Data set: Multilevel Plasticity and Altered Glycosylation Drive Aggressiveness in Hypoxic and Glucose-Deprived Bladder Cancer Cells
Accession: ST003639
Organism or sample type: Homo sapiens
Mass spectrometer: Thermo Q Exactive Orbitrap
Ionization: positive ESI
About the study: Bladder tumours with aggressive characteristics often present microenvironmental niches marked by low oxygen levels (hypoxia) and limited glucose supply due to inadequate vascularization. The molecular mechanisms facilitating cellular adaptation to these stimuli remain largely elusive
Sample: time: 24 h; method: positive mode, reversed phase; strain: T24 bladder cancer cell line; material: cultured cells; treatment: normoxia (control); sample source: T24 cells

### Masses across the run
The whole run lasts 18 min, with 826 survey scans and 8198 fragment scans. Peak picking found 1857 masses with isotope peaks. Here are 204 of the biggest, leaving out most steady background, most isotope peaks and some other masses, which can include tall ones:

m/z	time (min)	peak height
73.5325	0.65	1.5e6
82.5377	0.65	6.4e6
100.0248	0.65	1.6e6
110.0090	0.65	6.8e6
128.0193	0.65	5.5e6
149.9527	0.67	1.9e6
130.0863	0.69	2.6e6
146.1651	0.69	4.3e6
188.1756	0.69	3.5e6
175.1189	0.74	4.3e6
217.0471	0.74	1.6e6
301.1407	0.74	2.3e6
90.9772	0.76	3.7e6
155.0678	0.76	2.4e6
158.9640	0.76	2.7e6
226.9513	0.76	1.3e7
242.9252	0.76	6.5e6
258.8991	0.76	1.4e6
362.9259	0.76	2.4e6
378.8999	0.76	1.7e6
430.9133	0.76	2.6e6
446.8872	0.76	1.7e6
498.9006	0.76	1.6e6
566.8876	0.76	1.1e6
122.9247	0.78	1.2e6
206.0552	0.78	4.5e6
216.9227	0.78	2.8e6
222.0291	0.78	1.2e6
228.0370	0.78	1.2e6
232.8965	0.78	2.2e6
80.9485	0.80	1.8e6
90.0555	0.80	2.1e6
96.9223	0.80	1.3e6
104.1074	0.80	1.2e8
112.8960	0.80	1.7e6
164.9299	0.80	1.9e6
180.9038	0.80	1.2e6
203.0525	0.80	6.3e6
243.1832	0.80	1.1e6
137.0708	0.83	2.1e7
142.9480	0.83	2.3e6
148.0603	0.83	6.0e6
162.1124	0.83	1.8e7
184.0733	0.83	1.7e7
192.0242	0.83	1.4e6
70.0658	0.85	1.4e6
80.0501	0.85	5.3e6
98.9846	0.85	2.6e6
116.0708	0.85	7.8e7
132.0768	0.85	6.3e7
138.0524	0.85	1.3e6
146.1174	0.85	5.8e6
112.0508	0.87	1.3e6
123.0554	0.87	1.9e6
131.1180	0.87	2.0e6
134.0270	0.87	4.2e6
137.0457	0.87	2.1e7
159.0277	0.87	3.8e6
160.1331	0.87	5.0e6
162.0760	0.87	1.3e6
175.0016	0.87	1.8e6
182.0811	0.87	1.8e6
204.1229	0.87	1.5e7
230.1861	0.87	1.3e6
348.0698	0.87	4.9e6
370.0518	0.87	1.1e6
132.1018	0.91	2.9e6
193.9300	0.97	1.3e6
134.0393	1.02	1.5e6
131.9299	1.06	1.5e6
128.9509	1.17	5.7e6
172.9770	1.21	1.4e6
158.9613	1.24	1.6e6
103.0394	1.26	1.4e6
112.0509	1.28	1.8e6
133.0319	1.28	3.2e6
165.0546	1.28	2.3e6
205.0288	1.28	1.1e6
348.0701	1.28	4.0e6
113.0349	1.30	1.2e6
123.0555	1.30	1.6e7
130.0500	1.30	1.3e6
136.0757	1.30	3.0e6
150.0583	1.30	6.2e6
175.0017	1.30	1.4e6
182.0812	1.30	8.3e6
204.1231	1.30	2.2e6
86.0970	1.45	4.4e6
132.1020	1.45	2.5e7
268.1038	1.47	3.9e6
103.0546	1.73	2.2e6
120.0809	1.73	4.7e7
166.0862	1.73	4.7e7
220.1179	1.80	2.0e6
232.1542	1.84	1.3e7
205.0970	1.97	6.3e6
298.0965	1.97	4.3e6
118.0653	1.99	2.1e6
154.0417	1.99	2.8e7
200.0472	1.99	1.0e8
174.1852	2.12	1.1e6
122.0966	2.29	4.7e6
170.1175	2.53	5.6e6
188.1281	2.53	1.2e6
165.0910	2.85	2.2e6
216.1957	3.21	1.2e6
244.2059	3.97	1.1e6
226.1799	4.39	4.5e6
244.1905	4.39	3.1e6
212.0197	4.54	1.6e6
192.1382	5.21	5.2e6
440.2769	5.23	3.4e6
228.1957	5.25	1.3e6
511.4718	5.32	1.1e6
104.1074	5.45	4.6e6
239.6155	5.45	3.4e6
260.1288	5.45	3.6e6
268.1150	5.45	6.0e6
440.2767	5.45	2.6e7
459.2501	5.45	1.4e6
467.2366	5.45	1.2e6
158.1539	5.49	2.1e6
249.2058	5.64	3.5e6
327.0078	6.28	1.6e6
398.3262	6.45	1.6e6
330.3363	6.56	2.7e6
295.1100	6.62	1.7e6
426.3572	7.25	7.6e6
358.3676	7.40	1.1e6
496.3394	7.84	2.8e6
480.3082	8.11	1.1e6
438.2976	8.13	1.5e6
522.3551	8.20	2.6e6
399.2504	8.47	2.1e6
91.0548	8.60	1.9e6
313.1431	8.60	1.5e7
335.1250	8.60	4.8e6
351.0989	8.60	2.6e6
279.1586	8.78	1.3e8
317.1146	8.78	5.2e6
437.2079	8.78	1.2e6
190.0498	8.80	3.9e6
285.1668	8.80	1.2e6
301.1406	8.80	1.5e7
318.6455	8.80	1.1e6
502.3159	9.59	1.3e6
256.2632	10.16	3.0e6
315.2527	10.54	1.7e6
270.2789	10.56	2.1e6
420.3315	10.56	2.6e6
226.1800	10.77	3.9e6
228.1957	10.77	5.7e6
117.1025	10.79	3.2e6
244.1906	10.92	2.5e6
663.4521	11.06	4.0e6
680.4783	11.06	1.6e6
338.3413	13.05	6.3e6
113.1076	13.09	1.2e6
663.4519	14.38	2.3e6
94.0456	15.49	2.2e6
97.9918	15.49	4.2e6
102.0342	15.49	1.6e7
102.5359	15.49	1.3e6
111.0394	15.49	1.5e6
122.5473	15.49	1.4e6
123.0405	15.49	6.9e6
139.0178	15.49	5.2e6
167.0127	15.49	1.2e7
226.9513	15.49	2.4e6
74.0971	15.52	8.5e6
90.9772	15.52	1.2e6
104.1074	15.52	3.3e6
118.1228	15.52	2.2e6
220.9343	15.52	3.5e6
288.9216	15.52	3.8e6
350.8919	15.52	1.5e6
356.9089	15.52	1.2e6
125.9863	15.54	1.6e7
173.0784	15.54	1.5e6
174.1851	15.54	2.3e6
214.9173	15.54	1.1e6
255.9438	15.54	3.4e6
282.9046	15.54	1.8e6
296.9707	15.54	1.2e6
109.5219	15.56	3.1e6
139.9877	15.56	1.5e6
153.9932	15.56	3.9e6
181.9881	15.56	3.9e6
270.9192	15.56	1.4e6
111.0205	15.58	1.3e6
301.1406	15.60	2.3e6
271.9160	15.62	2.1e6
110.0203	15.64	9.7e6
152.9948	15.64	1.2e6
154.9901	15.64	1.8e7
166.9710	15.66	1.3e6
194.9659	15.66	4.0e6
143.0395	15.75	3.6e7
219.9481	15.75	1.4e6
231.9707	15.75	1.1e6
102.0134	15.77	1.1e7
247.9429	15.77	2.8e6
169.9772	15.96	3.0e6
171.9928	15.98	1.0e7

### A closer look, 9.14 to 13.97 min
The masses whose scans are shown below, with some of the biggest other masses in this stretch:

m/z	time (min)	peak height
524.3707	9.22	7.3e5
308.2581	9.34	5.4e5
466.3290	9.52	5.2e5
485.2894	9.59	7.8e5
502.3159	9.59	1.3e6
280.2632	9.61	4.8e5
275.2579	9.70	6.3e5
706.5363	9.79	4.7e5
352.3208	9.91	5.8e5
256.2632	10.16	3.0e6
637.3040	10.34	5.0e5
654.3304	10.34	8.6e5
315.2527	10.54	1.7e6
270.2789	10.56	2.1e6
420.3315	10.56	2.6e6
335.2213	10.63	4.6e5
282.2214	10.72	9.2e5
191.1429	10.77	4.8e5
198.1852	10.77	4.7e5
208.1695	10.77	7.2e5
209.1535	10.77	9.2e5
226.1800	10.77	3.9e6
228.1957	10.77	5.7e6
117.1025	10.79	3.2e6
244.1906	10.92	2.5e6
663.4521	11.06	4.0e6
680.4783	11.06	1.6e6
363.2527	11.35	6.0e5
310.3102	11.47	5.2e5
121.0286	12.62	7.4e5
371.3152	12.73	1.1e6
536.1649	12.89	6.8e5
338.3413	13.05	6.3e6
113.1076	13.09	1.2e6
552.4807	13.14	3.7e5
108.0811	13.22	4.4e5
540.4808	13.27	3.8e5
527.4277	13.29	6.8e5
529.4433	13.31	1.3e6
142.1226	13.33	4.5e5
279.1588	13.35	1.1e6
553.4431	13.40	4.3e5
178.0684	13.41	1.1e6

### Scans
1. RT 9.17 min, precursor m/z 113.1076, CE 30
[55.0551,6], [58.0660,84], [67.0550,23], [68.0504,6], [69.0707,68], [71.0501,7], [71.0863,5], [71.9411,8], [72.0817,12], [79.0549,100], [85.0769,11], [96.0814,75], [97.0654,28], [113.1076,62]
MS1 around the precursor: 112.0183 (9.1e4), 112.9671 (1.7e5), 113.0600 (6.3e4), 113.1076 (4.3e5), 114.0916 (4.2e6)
C6H13N2+; most likely C6H12N2 as [M+H]+. No structure assigned.
Peak assignments: 113.1076 C6H13N2+ precursor; 96.0814 C6H10N+; 85.0769 C4H9N2+; 72.0817 C4H10N+; 71.0863 C5H11+; 69.0707 C5H9+; 68.0504 C4H6N+; 67.0550 C5H7+; 58.0660 C3H8N+; 55.0551 C4H7+

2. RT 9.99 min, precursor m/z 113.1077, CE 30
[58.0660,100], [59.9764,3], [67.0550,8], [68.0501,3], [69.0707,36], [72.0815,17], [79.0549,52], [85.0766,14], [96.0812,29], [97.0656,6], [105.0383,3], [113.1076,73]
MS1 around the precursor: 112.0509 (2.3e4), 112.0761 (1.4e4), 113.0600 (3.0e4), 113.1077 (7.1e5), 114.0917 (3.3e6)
C6H13N2+; most likely C6H12N2 as [M+H]+. No structure assigned.
Peak assignments: 113.1076 C6H13N2+ precursor; 96.0812 C6H10N+; 85.0766 C4H9N2+; 72.0815 C4H10N+; 69.0707 C5H9+; 67.0550 C5H7+; 58.0660 C3H8N+

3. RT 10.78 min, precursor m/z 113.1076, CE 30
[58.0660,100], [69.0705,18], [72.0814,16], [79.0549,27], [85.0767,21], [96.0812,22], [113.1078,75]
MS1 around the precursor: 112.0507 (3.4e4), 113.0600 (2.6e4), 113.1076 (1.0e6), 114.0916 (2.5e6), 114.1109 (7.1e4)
C6H13N2+; most likely C6H12N2 as [M+H]+. No structure assigned.
Peak assignments: 113.1078 C6H13N2+ precursor; 96.0812 C6H10N+; 85.0767 C4H9N2+; 72.0814 C4H10N+; 69.0705 C5H9+; 58.0660 C3H8N+

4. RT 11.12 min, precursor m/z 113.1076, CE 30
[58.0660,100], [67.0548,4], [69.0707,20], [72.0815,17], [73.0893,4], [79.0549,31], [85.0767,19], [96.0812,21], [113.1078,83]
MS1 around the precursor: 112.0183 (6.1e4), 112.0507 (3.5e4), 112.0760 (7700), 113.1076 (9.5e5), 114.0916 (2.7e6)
C6H13N2+; most likely C6H12N2 as [M+H]+. No structure assigned.
Peak assignments: 113.1078 C6H13N2+ precursor; 96.0812 C6H10N+; 85.0767 C4H9N2+; 72.0815 C4H10N+; 69.0707 C5H9+; 58.0660 C3H8N+

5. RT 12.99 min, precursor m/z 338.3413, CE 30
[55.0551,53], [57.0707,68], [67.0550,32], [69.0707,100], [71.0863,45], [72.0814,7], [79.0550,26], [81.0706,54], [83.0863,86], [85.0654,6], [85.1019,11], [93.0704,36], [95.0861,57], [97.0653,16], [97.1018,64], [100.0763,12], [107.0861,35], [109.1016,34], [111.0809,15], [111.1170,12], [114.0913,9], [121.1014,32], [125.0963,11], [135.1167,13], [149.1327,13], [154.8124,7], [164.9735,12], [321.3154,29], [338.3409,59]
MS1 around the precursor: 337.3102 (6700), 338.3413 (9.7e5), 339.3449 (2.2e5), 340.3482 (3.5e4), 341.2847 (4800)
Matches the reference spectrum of FA 22:1 amide: C22H43NO, ion [M+H]+.
Peak assignments: 338.3409 C22H44NO+ precursor; 149.1327 C11H17+; 135.1167 C10H15+; 125.0963 C8H13O+; 121.1014 C9H13+; 114.0913 C6H12NO+; 111.1170 C8H15+; 111.0809 C7H11O+; 109.1016 C8H13+; 107.0861 C8H11+; 100.0763 C5H10NO+; 97.1018 C7H13+; 97.0653 C6H9O+; 95.0861 C7H11+; 93.0704 C7H9+; 85.1019 C6H13+; 83.0863 C6H11+; 81.0706 C6H9+; 71.0863 C5H11+; 69.0707 C5H9+; 67.0550 C5H7+; 57.0707 C4H9+; 55.0551 C4H7+

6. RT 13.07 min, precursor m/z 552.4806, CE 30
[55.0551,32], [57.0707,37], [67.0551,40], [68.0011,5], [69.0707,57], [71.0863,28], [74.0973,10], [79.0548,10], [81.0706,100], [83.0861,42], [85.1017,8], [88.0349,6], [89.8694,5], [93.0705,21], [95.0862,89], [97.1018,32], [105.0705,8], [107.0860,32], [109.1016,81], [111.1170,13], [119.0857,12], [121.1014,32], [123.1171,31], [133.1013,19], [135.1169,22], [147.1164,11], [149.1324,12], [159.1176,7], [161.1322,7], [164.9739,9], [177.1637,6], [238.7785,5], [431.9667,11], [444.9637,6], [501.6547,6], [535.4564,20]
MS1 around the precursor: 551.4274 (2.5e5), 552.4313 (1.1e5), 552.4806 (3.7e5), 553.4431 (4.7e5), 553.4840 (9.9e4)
Losses from the precursor: NH3 to 535.4564. Formula candidates: C34H66NO2S+ 0.60. If C34H66NO2S+: assigned ions: 535.4564 C34H63O2S+, 177.1637 C13H21+, 161.1322 C12H17+, 159.1176 C12H15+, 149.1324 C11H17+, 135.1169 C10H15+, 133.1013 C10H13+, 123.1171 C9H15+, 121.1014 C9H13+, 119.0857 C9H11+, 111.1170 C8H15+, 109.1016 C8H13+, 107.0860 C8H11+, 105.0705 C8H9+, 97.1018 C7H13+, 95.0862 C7H11+, 93.0705 C7H9+, 85.1017 C6H13+, 83.0861 C6H11+, 81.0706 C6H9+, 79.0548 C6H7+, 74.0973 C4H12N+, 71.0863 C5H11+, 69.0707 C5H9+, 67.0551 C5H7+, 57.0707 C4H9+, 55.0551 C4H7+.

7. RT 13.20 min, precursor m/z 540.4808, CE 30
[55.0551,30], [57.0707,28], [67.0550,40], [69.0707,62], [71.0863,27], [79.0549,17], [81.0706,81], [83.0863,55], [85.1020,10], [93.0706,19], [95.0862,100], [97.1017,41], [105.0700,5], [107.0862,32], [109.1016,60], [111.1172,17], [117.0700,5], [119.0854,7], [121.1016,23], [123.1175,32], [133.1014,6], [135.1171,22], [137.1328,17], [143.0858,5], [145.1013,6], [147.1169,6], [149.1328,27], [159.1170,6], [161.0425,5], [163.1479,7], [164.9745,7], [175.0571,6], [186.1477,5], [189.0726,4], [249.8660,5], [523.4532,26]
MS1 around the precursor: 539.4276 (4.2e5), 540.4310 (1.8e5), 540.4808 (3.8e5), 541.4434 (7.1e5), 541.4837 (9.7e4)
Formula candidates: C33H66NO2S+ 0.58. If C33H66NO2S+: fragment formulas: 163.1479 C12H19+, 159.1170 C12H15+, 149.1328 C11H17+, 147.1169 C11H15+, 145.1013 C11H13+, 143.0858 C11H11+, 137.1328 C10H17+, 135.1171 C10H15+, 133.1014 C10H13+, 123.1175 C9H15+, 121.1016 C9H13+, 119.0854 C9H11+, 117.0700 C9H9+, 111.1172 C8H15+, 109.1016 C8H13+, 107.0862 C8H11+, 105.0700 C8H9+, 97.1017 C7H13+, 95.0862 C7H11+, 93.0706 C7H9+, 85.1020 C6H13+, 83.0863 C6H11+, 81.0706 C6H9+, 79.0549 C6H7+, 71.0863 C5H11+, 69.0707 C5H9+, 67.0550 C5H7+, 57.0707 C4H9+, 55.0551 C4H7+.

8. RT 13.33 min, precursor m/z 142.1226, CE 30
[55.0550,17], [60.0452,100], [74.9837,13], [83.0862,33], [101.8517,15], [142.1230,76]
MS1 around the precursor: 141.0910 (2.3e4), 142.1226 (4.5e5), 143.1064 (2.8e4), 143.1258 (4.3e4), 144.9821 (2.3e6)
[M+H]+ of C8H15NO; best candidate, uncertain: N-Cyclohexylacetamide, CC(=O)NC1CCCCC1.
Peak assignments: 142.1230 C8H16NO+ precursor; 83.0862 C6H11+; 60.0452 C2H6NO+; 55.0550 C4H7+
Ranked candidates for C8H15NO [M+H]+: N-Cyclohexylacetamide, CC(=O)NC1CCCCC1 (55%); N-(1-cyclobutylethyl)acetamide, CC(=O)NC(C)C1CCC1 (4%); 1-cyclohexyl-N-methylmethanimine oxide, C[N+]([O-])=CC1CCCCC1 (3%); none of these (38%)

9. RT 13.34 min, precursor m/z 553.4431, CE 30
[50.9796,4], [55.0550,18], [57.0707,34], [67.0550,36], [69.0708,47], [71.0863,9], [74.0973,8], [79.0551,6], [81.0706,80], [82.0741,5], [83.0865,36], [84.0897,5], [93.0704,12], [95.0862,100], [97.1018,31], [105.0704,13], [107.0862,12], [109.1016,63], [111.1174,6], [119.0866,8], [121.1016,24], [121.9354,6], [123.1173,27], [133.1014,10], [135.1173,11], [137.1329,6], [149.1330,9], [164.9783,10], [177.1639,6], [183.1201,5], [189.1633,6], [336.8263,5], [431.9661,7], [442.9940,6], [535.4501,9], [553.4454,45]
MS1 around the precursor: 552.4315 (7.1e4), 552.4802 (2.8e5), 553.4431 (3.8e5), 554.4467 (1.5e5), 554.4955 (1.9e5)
Small ions: 149.1330 C11H17+, 137.1329 C10H17+, 135.1173 C10H15+, 133.1014 C10H13+, 123.1173 C9H15+, 121.1016 C9H13+, 119.0866 C9H11+, 111.1174 C8H15+, 109.1016 C8H13+, 107.0862 C8H11+, 105.0704 C8H9+, 97.1018 C7H13+, 95.0862 C7H11+, 93.0704 C7H9+, 83.0865 C6H11+, 81.0706 C6H9+, 79.0551 C6H7+, 74.0973 C4H12N+, 71.0863 C5H11+, 69.0708 C5H9+, 67.0550 C5H7+, 57.0707 C4H9+, 55.0550 C4H7+.

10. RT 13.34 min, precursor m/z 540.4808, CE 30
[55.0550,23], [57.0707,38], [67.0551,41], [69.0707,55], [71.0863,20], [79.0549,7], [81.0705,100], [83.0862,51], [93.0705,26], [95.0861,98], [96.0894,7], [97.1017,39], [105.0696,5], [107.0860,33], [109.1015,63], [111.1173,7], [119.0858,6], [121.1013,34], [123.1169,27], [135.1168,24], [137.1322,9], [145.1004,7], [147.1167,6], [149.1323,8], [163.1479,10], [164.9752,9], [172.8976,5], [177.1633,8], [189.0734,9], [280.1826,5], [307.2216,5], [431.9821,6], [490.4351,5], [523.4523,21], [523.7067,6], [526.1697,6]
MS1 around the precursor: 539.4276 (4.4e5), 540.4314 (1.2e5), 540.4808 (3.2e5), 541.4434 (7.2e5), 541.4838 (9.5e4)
Small ions: 147.1167 C11H15+, 135.1168 C10H15+, 123.1169 C9H15+, 121.1013 C9H13+, 119.0858 C9H11+, 111.1173 C8H15+, 109.1015 C8H13+, 107.0860 C8H11+, 105.0696 C8H9+, 97.1017 C7H13+, 95.0861 C7H11+, 93.0705 C7H9+, 83.0862 C6H11+, 81.0705 C6H9+, 79.0549 C6H7+, 71.0863 C5H11+, 69.0707 C5H9+, 67.0551 C5H7+, 57.0707 C4H9+, 55.0550 C4H7+. Formula candidates: C33H66NO2S+ 0.44.

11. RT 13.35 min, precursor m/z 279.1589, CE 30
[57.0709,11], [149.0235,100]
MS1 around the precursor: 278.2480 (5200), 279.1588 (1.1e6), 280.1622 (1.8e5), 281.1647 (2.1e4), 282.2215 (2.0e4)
Tentatively Dibutyl phthalate, CCCCOC(=O)c1ccccc1C(=O)OCCCC or a related isomer (C16H22O4, [M+H]+).
Peak assignments: 149.0235 C8H5O3+; 57.0709 C4H9+

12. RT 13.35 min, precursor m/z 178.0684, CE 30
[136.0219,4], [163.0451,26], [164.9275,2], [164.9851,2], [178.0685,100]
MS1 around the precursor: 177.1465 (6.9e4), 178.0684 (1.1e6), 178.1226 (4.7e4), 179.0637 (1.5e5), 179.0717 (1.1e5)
C10H12NS+; most likely C10H11NS as [M+H]+. No structure assigned.
Peak assignments: 178.0685 C10H12NS+ precursor; 163.0451 C9H9NS+•; 136.0219 C7H6NS+

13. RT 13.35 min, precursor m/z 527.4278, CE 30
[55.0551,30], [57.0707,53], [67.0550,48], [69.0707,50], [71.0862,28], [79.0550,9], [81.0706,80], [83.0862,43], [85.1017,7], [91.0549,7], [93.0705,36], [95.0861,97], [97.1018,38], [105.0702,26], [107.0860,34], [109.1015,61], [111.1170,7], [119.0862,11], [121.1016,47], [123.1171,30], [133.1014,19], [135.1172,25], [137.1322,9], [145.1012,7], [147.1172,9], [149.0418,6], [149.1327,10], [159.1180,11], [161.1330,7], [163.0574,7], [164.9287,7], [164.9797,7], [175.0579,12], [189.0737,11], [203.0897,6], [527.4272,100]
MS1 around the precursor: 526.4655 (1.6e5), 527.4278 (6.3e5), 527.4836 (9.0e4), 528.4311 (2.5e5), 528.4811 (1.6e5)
Small ions: 161.1330 C12H17+, 159.1180 C12H15+, 149.1327 C11H17+, 147.1172 C11H15+, 145.1012 C11H13+, 135.1172 C10H15+, 133.1014 C10H13+, 123.1171 C9H15+, 121.1016 C9H13+, 119.0862 C9H11+, 111.1170 C8H15+, 109.1015 C8H13+, 107.0860 C8H11+, 105.0702 C8H9+, 97.1018 C7H13+, 95.0861 C7H11+, 93.0705 C7H9+, 91.0549 C7H7+, 85.1017 C6H13+, 83.0862 C6H11+, 81.0706 C6H9+, 79.0550 C6H7+, 71.0862 C5H11+, 69.0707 C5H9+, 67.0550 C5H7+, 57.0707 C4H9+, 55.0551 C4H7+.

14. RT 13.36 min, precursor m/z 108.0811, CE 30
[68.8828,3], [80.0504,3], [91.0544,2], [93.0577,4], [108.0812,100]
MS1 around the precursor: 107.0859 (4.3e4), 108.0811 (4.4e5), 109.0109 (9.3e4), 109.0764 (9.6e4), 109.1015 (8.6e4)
C7H10N+; most likely C7H9N as [M+H]+. No structure assigned. Class: Benzene and substituted derivatives.
Peak assignments: 108.0812 C7H10N+ precursor; 93.0577 C6H7N+•; 91.0544 C7H7+; 80.0504 C5H6N+
Ranked candidates for C7H9N [M+H]+: o-Toluidine, Cc1ccccc1N (41%); 4-Methylaniline, Cc1ccc(N)cc1 (9%); none of these (50%)

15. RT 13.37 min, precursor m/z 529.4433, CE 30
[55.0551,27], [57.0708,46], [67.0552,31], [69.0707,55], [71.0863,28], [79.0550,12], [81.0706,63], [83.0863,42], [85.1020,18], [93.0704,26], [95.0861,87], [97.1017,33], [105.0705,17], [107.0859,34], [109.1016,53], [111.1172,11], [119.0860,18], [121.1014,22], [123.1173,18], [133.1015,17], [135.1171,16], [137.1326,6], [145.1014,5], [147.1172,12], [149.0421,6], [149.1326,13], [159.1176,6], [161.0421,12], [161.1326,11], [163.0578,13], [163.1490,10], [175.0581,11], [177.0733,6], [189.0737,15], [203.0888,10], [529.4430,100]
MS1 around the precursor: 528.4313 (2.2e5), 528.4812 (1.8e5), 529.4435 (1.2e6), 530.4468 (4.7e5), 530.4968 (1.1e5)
Small ions: 163.1490 C12H19+, 161.1326 C12H17+, 159.1176 C12H15+, 149.1326 C11H17+, 147.1172 C11H15+, 145.1014 C11H13+, 137.1326 C10H17+, 135.1171 C10H15+, 133.1015 C10H13+, 123.1173 C9H15+, 121.1014 C9H13+, 119.0860 C9H11+, 111.1172 C8H15+, 109.1016 C8H13+, 107.0859 C8H11+, 105.0705 C8H9+, 97.1017 C7H13+, 95.0861 C7H11+, 93.0704 C7H9+, 85.1020 C6H13+, 83.0863 C6H11+, 81.0706 C6H9+, 79.0550 C6H7+, 71.0863 C5H11+, 69.0707 C5H9+, 67.0552 C5H7+, 55.0551 C4H7+.

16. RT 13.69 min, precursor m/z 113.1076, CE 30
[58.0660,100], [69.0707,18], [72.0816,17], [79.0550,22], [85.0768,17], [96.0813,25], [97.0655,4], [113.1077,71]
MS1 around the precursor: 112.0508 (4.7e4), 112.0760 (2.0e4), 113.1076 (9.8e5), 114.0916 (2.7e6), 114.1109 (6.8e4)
C6H13N2+; most likely C6H12N2 as [M+H]+. No structure assigned.
Peak assignments: 113.1077 C6H13N2+ precursor; 96.0813 C6H10N+; 85.0768 C4H9N2+; 72.0816 C4H10N+; 69.0707 C5H9+; 58.0660 C3H8N+

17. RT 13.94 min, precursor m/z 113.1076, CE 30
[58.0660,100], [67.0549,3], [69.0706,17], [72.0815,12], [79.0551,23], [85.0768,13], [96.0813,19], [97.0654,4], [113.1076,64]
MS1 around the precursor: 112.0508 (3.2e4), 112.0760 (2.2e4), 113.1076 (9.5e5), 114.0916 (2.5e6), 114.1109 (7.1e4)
C6H13N2+; most likely C6H12N2 as [M+H]+. No structure assigned.
Peak assignments: 113.1076 C6H13N2+ precursor; 96.0813 C6H10N+; 85.0768 C4H9N2+; 72.0815 C4H10N+; 69.0706 C5H9+; 58.0660 C3H8N+

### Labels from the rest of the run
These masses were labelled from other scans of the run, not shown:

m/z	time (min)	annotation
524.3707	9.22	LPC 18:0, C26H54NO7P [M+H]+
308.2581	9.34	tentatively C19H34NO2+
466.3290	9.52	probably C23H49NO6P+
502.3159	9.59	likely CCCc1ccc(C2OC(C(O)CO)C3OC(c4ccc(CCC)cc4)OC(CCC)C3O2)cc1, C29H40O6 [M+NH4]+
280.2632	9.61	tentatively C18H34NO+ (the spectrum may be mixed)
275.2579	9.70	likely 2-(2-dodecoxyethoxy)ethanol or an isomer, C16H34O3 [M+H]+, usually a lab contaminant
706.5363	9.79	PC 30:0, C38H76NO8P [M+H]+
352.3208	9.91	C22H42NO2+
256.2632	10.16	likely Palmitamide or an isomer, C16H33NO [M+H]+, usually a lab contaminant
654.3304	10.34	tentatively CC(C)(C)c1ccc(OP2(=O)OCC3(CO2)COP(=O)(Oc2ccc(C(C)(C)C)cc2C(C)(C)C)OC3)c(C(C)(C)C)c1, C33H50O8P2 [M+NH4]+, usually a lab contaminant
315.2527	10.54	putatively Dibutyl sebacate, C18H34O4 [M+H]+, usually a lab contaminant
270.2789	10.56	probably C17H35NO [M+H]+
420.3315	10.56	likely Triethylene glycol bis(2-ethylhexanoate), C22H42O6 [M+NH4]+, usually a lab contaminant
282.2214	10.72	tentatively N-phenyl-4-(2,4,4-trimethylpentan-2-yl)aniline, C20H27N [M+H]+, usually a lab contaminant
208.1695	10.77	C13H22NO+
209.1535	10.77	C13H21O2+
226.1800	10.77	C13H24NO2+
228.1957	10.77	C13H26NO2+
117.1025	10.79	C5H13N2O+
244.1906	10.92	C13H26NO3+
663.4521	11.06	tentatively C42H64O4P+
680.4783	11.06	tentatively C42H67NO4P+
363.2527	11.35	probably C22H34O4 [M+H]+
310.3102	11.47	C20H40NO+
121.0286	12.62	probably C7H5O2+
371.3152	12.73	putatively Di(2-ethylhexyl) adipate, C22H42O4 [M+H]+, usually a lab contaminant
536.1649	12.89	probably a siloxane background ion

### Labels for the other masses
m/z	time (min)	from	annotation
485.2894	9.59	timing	probably [M+H]+ of the molecule that gives 502.3159 (C29H40O6)
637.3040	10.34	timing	probably [M+H]+ of the molecule that gives 654.3304 (C33H50O8P2), usually a lab contaminant
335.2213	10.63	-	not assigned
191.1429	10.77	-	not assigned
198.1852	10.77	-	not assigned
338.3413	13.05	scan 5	putatively FA 22:1 amide, C22H43NO [M+H]+, usually a lab contaminant
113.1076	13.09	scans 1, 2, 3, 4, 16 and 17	probably C6H12N2 [M+H]+
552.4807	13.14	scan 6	not assigned
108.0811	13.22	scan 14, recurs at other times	probably C7H9N [M+H]+ (perhaps background, or a peak's tail)
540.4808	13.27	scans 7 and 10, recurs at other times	not assigned (perhaps background, or a peak's tail)
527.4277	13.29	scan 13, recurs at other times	not assigned (perhaps background, or a peak's tail)
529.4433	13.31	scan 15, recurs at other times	not assigned (perhaps background, or a peak's tail)
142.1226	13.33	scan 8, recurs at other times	tentatively N-Cyclohexylacetamide, C8H15NO [M+H]+, usually a lab contaminant (perhaps background, or a peak's tail)
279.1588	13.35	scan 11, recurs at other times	tentatively Dibutyl phthalate or an isomer, C16H22O4 [M+H]+, usually a lab contaminant (perhaps background, or a peak's tail)
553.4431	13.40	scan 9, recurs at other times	not assigned (perhaps background, or a peak's tail)
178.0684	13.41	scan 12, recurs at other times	probably C10H11NS [M+H]+ (perhaps background, or a peak's tail)

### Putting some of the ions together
- At 9.59 min, 2 masses probably come from one molecule, likely CCCc1ccc(C2OC(C(O)CO)C3OC(c4ccc(CCC)cc4)OC(CCC)C3O2)cc1 (C29H40O6): 502.3159 [M+NH4]+ and 485.2894 [M+H]+.
- At 10.34 min, 2 masses probably come from one molecule, tentatively CC(C)(C)c1ccc(OP2(=O)OCC3(CO2)COP(=O)(Oc2ccc(C(C)(C)C)cc2C(C)(C)C)OC3)c(C(C)(C)C)c1 (C33H50O8P2), usually a lab contaminant: 654.3304 [M+NH4]+ and 637.3040 [M+H]+.